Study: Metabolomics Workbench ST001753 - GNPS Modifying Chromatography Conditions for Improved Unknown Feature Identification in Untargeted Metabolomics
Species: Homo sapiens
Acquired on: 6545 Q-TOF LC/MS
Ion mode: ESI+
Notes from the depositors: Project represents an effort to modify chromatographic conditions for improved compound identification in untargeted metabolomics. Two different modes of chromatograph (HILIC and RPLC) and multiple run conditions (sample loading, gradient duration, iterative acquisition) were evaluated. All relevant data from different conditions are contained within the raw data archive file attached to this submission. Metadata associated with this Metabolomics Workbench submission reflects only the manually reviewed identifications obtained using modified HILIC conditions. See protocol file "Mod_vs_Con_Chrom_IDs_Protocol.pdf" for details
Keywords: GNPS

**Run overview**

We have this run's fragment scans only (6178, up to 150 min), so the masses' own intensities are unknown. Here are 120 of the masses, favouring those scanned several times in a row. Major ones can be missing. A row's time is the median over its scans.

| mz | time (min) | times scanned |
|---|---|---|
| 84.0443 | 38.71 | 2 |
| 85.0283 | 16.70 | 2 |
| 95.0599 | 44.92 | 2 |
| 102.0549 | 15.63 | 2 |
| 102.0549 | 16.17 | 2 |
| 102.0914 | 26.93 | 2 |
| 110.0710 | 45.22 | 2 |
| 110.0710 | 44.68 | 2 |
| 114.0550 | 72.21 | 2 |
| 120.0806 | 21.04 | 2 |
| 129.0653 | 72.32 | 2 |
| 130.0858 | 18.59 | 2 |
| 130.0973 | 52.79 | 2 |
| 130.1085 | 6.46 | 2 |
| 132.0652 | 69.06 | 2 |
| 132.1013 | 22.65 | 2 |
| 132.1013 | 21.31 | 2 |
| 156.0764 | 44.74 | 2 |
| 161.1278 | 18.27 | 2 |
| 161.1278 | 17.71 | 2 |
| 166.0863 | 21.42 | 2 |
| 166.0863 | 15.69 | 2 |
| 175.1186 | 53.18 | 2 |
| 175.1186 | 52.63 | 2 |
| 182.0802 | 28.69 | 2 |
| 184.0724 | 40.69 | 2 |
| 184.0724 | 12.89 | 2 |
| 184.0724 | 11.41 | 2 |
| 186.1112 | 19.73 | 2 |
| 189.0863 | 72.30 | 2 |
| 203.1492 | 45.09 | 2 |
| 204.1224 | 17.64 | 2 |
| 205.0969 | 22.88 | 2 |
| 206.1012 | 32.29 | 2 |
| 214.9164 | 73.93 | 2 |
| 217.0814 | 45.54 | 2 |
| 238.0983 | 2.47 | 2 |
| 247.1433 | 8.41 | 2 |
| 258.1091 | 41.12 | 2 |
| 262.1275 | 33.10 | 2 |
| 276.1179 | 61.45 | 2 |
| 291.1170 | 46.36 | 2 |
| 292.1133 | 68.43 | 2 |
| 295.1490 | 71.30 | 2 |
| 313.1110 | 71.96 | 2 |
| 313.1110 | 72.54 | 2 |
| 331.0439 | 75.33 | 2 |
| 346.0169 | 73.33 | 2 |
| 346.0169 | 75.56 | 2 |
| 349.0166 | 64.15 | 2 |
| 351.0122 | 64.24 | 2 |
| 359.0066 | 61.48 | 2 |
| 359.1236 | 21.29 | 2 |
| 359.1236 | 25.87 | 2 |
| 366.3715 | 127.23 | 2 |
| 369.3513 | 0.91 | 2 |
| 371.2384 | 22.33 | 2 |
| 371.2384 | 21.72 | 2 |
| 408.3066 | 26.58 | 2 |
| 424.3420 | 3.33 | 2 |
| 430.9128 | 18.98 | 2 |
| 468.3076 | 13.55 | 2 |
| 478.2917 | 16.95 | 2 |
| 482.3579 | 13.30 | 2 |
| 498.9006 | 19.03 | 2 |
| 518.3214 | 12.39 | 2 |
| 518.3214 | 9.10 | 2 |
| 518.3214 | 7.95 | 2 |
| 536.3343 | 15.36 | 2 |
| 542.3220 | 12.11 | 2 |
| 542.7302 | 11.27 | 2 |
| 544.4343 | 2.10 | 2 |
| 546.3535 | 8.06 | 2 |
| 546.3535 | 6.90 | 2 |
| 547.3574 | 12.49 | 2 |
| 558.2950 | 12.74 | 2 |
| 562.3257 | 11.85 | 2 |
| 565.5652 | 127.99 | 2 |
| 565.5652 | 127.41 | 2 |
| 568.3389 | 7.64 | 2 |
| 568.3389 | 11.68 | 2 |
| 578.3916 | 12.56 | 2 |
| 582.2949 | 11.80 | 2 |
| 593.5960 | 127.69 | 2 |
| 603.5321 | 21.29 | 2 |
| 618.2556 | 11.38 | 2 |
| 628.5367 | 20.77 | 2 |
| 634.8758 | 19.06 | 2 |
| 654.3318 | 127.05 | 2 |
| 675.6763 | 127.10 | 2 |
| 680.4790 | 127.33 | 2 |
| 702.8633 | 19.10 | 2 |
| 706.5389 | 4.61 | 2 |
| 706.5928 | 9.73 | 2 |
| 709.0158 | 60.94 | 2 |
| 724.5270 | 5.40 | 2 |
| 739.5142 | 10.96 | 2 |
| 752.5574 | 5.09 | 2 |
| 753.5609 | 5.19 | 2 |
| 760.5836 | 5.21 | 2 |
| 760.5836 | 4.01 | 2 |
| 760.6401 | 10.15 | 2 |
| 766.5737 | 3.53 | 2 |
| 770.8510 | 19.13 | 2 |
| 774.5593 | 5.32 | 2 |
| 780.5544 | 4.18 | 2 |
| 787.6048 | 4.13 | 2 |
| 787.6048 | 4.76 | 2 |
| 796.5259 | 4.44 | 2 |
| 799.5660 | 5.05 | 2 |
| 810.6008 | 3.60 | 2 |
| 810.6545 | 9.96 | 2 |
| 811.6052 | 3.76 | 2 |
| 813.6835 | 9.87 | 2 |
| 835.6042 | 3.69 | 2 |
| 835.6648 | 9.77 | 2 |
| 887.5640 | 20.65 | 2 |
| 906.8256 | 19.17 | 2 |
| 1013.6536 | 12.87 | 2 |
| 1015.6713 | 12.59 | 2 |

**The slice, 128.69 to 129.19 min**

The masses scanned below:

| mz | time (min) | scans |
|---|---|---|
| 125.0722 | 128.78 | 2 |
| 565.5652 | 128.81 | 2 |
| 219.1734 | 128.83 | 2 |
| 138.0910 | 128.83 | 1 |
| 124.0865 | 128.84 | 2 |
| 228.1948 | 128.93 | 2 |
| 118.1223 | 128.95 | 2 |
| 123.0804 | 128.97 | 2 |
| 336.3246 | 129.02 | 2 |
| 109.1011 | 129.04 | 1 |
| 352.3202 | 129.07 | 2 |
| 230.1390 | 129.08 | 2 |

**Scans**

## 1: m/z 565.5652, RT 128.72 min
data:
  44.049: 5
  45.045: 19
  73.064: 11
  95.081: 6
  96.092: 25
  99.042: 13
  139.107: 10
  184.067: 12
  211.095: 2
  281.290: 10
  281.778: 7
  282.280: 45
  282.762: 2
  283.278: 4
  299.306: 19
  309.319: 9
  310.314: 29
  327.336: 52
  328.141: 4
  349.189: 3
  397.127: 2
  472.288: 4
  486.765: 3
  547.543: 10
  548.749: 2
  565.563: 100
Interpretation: Likely formula C36H72N2O2 ([M+H]+, ion C36H73N2O2+). Confidence 0.77.
Annotated peaks: 565.563: C36H73N2O2+ precursor | 327.336: C20H43N2O+ | 299.306: C18H39N2O+ | 282.280: C18H36NO+ | 73.064: C4H9O+ | 44.049: C2H6N+
Chance of each structure for C36H72N2O2 [M+H]+: N-[2-(hexadecanoylamino)ethyl]octadecanamide, CCCCCCCCCCCCCCCCCC(=O)NCCNC(=O)CCCCCCCCCCCCCCC: 0.38 | N-[4-(hexadecanoylamino)butyl]hexadecanamide, CCCCCCCCCCCCCCCC(=O)NCCCCNC(=O)CCCCCCCCCCCCCCC: 0.28 | not listed: 0.34

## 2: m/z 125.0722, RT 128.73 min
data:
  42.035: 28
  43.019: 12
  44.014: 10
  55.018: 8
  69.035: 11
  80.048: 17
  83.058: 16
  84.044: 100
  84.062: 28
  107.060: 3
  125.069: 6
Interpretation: Ion formula C6H9N2O+; adduct and structure open. Confidence 0.91.
Annotated peaks: 84.044: C4H6NO+ loss of C2H3N | 80.048: C5H6N+ loss of CH3NO | 55.018: C3H3O+ loss of C3H6N2 | 44.014: CH2NO+ loss of C5H7N | 42.035: C2H4N+ loss of C4H5NO

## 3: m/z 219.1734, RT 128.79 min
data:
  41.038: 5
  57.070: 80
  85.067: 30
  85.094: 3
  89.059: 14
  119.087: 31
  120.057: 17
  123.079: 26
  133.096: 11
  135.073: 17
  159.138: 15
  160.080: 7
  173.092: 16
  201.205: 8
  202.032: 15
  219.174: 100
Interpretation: Tentative composition C15H23O+.

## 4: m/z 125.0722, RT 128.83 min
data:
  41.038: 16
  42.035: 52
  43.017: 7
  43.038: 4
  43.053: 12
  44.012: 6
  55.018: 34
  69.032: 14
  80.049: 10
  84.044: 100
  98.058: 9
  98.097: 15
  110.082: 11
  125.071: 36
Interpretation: Low-mass fragments fit 80.049 C5H6N+, 55.018 C3H3O+, 42.035 C2H4N+.

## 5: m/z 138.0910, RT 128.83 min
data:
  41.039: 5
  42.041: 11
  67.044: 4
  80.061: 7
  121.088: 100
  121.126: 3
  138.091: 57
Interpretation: Likely formula C8H11NO ([M+H]+, ion C8H12NO+). Confidence 0.92.
Annotated peaks: 138.091: C8H12NO+ precursor | 121.088: C8H11N+• | 41.039: C3H5+ loss of C5H7NO
Chance of each structure: 2-ethyl-1-hydroxy-4-methylpyridin-1-ium, CCc1cc(C)cc[n+]1O as [M]+: 0.11 | 1-hydroxy-2,3,4-trimethylpyridin-1-ium, Cc1cc[n+](O)c(C)c1C as [M]+: 0.09 | C=C1C=C[N+]2([O-])CCCC12 as [M+H]+ (in silico): 0.04 | not listed: 0.76

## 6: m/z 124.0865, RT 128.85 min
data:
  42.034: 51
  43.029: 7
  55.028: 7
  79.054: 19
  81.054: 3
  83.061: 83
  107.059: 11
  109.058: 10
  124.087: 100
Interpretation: Ion formula C6H10N3+; adduct and structure open. Confidence 1.00.
Annotated peaks: 124.087: C6H10N3+ precursor | 83.061: C4H7N2+ loss of C2H3N | 55.028: C2H3N2+ loss of C4H7N | 42.034: C2H4N+ loss of C4H6N2

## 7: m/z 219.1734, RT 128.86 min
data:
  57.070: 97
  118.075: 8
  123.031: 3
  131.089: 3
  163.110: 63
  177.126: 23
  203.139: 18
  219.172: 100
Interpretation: Neutral losses: C3H6 to 177.126, C4H8 to 163.110. Low-mass fragments fit 57.070 C4H9+.

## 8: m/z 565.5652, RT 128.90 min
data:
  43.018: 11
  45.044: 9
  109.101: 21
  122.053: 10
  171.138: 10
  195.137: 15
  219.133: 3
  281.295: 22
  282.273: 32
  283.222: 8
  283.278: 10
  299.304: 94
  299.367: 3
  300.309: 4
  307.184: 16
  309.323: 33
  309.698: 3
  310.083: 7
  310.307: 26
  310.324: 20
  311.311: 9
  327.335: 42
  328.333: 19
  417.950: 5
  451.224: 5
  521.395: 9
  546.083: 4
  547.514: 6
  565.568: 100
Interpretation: Likely formula C36H72N2O2 ([M+H]+, ion C36H73N2O2+). Confidence 0.82. Class: Fatty Acyls.
Annotated peaks: 565.568: C36H73N2O2+ precursor | 327.335: C20H43N2O+ | 299.304: C18H39N2O+ | 281.295: C18H37N2+ | 195.137: C12H19O2+ | 171.138: C10H19O2+ | 109.101: C8H13+ | 43.018: C2H3O+
Chance of each structure for C36H72N2O2 [M+H]+: N-[2-(hexadecanoylamino)ethyl]octadecanamide, CCCCCCCCCCCCCCCCCC(=O)NCCNC(=O)CCCCCCCCCCCCCCC: 0.21 | N-[4-(hexadecanoylamino)butyl]hexadecanamide, CCCCCCCCCCCCCCCC(=O)NCCCCNC(=O)CCCCCCCCCCCCCCC: 0.07 | not listed: 0.72

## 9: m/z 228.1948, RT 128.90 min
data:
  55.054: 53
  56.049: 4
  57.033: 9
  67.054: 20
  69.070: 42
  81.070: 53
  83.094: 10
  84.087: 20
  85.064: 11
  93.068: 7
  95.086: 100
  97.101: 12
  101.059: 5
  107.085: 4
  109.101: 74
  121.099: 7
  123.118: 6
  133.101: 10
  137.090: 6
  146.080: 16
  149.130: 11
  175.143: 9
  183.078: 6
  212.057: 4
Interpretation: Ion formula C13H26NO2+; adduct and structure open. Confidence 1.00.
Annotated peaks: 133.101: C10H13+ | 123.118: C9H15+ | 109.101: C8H13+ | 101.059: C5H9O2+ | 97.101: C7H13+ | 95.086: C7H11+ | 81.070: C6H9+ | 69.070: C5H9+ | 67.054: C5H7+ | 57.033: C3H5O+ | 55.054: C4H7+

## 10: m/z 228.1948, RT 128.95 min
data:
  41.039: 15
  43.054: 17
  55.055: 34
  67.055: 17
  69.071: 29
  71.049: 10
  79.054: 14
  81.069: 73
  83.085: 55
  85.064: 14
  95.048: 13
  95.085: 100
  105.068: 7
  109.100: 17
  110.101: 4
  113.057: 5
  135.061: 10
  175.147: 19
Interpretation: Ion formula C13H26NO2+; adduct and structure open. Confidence 1.00.
Annotated peaks: 109.100: C8H13+ | 95.085: C7H11+ | 95.048: C6H7O+ | 85.064: C5H9O+ | 83.085: C6H11+ | 81.069: C6H9+ | 79.054: C6H7+ | 71.049: C4H7O+ | 67.055: C5H7+ | 55.055: C4H7+ | 43.054: C3H7+ | 41.039: C3H5+

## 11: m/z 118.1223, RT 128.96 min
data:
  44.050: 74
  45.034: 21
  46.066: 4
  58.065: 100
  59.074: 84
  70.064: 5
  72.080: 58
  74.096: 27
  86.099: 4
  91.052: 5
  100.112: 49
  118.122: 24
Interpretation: C6H15NO, [M+H]+: N,N-Diethylethanolamine or an isomer (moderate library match). CCN(CC)CCO.
Annotated peaks: 118.122: C6H16NO+ precursor | 100.112: C6H14N+ loss of H2O | 74.096: C4H12N+ loss of C2H4O | 72.080: C4H10N+ loss of C2H6O | 70.064: C4H8N+ | 58.065: C3H8N+ loss of C3H8O | 46.066: C2H8N+ loss of C4H8O | 45.034: C2H5O+ loss of C4H11N | 44.050: C2H6N+ loss of C4H10O

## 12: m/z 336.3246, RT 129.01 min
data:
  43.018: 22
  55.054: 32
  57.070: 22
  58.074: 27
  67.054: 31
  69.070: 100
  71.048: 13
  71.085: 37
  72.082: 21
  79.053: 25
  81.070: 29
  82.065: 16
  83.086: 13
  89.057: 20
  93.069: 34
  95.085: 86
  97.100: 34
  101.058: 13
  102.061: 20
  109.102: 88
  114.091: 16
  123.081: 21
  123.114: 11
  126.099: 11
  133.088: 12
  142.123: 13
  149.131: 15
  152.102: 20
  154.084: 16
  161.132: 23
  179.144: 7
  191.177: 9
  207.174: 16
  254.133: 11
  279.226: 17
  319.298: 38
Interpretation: Tentative composition C22H42NO+. Confidence 0.61.
Annotated peaks: 319.298: C22H39O+ loss of NH3 | 207.174: C14H23O+ | 161.132: C12H17+ | 142.123: C8H16NO+ | 123.081: C8H11O+ | 114.091: C6H12NO+ | 109.102: C8H13+ | 97.100: C7H13+ | 95.085: C7H11+ | 83.086: C6H11+ | 82.065: C5H8N+ | 81.070: C6H9+ | 79.053: C6H7+ | 71.085: C5H11+ | 69.070: C5H9+ | 67.054: C5H7+ | 57.070: C4H9+ | 55.054: C4H7+ | 43.018: C2H3O+

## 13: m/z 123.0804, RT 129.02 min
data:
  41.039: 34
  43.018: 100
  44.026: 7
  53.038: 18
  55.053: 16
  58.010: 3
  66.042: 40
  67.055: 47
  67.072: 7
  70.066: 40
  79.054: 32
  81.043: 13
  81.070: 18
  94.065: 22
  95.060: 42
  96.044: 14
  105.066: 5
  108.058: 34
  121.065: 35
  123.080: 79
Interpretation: Neutral losses: C2H2O to 81.070. Low-mass fragments fit 121.065 C8H9O+, 94.065 C6H8N+, 81.070 C6H9+, 79.054 C6H7+, 53.038 C4H5+, 43.018 C2H3O+, 41.039 C3H5+.

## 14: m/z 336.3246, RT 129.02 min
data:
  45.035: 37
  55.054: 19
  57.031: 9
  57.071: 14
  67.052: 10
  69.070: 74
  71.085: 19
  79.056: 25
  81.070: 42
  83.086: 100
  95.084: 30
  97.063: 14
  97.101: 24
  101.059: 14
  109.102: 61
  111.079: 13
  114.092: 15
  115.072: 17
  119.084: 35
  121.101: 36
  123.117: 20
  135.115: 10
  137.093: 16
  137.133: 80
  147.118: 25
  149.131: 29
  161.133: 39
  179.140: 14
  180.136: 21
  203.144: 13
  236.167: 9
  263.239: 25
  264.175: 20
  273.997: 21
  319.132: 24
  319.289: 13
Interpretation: Ion formula C22H42NO+; adduct and structure open. Confidence 0.93.
Annotated peaks: 161.133: C12H17+ | 137.133: C10H17+ | 123.117: C9H15+ | 121.101: C9H13+ | 119.084: C9H11+ | 109.102: C8H13+ | 97.101: C7H13+ | 95.084: C7H11+ | 83.086: C6H11+ | 81.070: C6H9+ | 71.085: C5H11+ | 69.070: C5H9+ | 55.054: C4H7+

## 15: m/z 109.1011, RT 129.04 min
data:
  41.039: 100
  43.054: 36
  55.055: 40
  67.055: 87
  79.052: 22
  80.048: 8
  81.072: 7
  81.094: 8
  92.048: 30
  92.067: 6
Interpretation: Ion formula C8H13+; adduct and structure open. Confidence 0.99.
Annotated peaks: 67.055: C5H7+ loss of C3H6 | 55.055: C4H7+ loss of C4H6 | 43.054: C3H7+ loss of C5H6 | 41.039: C3H5+ loss of C5H8

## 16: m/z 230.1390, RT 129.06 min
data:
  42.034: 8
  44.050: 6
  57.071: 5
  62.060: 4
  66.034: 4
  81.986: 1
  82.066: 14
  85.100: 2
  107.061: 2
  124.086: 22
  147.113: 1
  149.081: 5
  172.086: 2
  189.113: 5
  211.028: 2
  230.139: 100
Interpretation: Ion formula C12H16N5+; adduct and structure open. Confidence 0.94.
Annotated peaks: 230.139: C12H16N5+ precursor | 189.113: C10H13N4+ loss of C2H3N | 172.086: C10H10N3+ loss of C2H6N2 | 124.086: C6H10N3+ | 107.061: C6H7N2+ | 85.100: C6H13+ | 82.066: C5H8N+ | 66.034: C4H4N+ | 57.071: C4H9+ | 44.050: C2H6N+ | 42.034: C2H4N+

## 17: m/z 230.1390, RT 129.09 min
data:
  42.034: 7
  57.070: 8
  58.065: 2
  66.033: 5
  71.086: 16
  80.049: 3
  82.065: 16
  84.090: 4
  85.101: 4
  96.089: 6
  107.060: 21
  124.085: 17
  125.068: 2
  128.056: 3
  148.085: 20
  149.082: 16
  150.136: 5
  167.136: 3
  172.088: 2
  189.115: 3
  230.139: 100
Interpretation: Ion formula C12H16N5+; adduct and structure open. Confidence 0.94. Class: Diazines.
Annotated peaks: 230.139: C12H16N5+ precursor | 149.082: C7H9N4+ loss of C5H7N | 107.060: C6H7N2+ | 85.101: C6H13+ | 82.065: C5H8N+ | 80.049: C5H6N+ | 71.086: C5H11+ | 66.033: C4H4N+ | 58.065: C3H8N+ | 57.070: C4H9+ | 42.034: C2H4N+

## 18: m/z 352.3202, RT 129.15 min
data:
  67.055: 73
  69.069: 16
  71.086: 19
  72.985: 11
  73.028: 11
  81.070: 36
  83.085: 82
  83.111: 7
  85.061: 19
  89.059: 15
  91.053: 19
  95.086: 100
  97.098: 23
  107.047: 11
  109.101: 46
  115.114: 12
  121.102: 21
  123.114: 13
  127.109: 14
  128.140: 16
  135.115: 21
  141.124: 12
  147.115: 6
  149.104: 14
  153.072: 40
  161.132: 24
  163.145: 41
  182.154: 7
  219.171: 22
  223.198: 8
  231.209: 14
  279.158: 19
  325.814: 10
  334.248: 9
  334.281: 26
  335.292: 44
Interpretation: Ion formula C22H42NO2+; adduct and structure open. Confidence 0.97.
Annotated peaks: 335.292: C22H39O2+ loss of NH3 | 182.154: C11H20NO+ | 161.132: C12H17+ | 121.102: C9H13+ | 109.101: C8H13+ | 95.086: C7H11+ | 91.053: C7H7+ | 83.085: C6H11+ | 81.070: C6H9+ | 73.028: C3H5O2+ | 71.086: C5H11+ | 67.055: C5H7+

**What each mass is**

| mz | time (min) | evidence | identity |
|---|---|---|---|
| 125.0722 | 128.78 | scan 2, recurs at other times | C6H9N2O+ (perhaps background, or a peak's tail) |
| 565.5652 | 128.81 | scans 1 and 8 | probably C36H72N2O2 [M+H]+ |
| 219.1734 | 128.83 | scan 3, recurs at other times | tentatively C15H23O+ (perhaps background, or a peak's tail) |
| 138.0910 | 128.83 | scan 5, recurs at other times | probably C8H11NO [M+H]+ (perhaps background, or a peak's tail) |
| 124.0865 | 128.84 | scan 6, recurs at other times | C6H10N3+ (perhaps background, or a peak's tail) |
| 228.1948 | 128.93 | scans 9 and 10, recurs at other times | C13H26NO2+ (perhaps background, or a peak's tail) |
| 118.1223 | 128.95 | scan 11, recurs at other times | tentatively N,N-Diethylethanolamine or an isomer, C6H15NO [M+H]+, usually a lab contaminant (perhaps background, or a peak's tail) |
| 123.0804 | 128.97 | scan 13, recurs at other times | unknown (perhaps background, or a peak's tail) |
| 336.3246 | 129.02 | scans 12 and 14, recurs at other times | tentatively C22H42NO+ (perhaps background, or a peak's tail) |
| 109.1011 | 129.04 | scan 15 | C8H13+ |
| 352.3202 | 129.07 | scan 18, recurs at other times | C22H42NO2+ (perhaps background, or a peak's tail) |
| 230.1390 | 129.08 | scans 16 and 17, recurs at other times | C12H16N5+ (perhaps background, or a peak's tail) |